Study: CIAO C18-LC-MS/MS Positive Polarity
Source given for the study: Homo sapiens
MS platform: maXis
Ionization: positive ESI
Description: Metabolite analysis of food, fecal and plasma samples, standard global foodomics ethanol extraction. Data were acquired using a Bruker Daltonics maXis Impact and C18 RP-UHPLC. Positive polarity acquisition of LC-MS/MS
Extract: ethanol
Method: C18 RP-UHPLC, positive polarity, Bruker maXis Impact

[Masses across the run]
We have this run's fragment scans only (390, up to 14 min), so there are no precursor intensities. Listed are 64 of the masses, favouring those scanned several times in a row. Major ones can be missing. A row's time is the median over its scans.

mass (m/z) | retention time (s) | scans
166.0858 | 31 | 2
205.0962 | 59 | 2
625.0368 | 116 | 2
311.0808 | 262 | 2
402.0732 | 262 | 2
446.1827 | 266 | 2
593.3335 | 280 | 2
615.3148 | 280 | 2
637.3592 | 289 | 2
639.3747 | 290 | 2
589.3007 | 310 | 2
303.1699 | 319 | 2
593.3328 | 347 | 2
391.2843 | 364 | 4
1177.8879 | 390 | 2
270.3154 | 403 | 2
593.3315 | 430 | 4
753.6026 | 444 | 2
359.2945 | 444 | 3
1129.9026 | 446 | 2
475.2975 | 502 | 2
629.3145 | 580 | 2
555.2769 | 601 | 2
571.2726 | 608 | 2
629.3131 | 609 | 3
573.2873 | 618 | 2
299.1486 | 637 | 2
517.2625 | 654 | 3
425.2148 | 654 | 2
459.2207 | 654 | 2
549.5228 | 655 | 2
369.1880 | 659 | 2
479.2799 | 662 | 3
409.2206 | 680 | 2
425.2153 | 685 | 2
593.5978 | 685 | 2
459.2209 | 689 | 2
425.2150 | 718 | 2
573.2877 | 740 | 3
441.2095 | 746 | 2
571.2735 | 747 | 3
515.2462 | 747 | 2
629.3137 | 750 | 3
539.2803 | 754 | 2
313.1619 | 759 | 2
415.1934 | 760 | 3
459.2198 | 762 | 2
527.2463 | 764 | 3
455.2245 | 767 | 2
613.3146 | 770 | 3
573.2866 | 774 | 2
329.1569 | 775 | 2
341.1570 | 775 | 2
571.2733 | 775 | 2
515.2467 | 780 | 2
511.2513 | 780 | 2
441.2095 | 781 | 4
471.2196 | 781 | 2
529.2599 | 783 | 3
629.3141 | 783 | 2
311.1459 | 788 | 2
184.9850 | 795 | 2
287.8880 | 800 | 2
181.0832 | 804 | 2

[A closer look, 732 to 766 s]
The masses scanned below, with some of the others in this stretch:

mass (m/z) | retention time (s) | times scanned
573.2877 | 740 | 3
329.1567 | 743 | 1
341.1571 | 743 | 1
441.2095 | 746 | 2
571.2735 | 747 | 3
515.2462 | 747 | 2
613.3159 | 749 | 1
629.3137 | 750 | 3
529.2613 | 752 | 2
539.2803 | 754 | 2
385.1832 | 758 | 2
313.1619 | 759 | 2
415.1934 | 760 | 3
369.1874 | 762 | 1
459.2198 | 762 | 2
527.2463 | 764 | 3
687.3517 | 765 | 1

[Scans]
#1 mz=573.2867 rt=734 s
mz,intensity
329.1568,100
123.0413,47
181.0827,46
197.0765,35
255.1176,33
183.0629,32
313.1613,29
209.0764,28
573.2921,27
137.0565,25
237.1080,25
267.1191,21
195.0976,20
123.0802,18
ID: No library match. No formula scored well.

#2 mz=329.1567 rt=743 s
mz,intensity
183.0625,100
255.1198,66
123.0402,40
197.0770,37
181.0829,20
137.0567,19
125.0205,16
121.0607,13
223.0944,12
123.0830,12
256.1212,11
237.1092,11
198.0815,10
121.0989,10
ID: Ion C14H26NaO7+, likely [M+Na]+ of C14H26O7; structure open. This scan alone may not settle the call. Estimated probability 0.74.
Peaks:
- 121.0607: C6H10NaO+
- 125.0205: C4H6NaO3+

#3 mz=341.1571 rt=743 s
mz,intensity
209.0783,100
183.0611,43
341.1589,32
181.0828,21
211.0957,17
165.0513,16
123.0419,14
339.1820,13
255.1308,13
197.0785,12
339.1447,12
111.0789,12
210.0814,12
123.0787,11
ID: Best ion formula, uncertain: C15H26NaO7+. Another ion of the same compound would help confirm this.

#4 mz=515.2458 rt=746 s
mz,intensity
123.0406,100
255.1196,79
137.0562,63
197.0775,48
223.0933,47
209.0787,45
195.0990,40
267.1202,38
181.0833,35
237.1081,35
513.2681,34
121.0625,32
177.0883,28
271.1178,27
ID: Best ion formula, uncertain: C21H35N6O9+. The call may need more than this one scan. Estimated probability 0.82.
Peaks:
- 121.0625: C6H7N3+•
- 271.1178: C14H15N4O2+

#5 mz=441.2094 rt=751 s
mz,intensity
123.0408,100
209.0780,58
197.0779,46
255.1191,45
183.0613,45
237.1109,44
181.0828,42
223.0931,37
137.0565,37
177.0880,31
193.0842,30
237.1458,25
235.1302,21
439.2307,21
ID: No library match. Ranked ion formulas (unconfirmed): C20H34NaO9+ 0.27.

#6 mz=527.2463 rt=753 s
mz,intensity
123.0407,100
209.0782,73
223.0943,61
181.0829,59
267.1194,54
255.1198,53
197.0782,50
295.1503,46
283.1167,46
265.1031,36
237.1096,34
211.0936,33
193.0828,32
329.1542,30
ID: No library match. Ranked ion formulas (unconfirmed): C24H40NaO11+ 0.15.

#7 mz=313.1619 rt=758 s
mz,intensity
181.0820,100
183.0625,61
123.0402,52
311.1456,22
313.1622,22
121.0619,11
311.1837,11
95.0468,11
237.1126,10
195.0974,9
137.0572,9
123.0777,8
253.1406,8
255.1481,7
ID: Ion C14H26NaO6+, likely [M+Na]+ of C14H26O6; structure open. Estimated probability 0.76.
Peaks:
- 95.0468: C4H8NaO+
- 121.0619: C6H10NaO+
- 253.1406: C12H22NaO4+
- 313.1622: precursor

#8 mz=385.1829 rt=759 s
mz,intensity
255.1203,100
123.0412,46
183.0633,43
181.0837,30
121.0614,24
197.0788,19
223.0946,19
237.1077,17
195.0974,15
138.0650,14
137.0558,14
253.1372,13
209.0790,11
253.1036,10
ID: Best ion formula, uncertain: C17H30NaO8+. Estimated probability 0.60.
Peaks:
- 121.0614: C6H10NaO+
- 253.1036: C11H18NaO5+

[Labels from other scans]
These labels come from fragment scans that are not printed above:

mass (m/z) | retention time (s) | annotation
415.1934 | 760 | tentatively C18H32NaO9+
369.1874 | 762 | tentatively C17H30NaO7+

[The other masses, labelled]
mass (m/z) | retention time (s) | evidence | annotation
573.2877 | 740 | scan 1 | not assigned
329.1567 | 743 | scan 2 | probably C14H26O7 [M+Na]+
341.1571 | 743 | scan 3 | tentatively C15H26NaO7+
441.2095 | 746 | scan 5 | not assigned
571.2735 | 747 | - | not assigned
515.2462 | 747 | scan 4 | tentatively C21H35N6O9+
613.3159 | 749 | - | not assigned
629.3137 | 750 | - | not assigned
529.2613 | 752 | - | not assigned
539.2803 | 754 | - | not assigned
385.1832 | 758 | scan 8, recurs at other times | tentatively C17H30NaO8+ (perhaps background, or a peak's tail)
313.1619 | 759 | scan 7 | probably C14H26O6 [M+Na]+
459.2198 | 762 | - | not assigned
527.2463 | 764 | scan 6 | not assigned
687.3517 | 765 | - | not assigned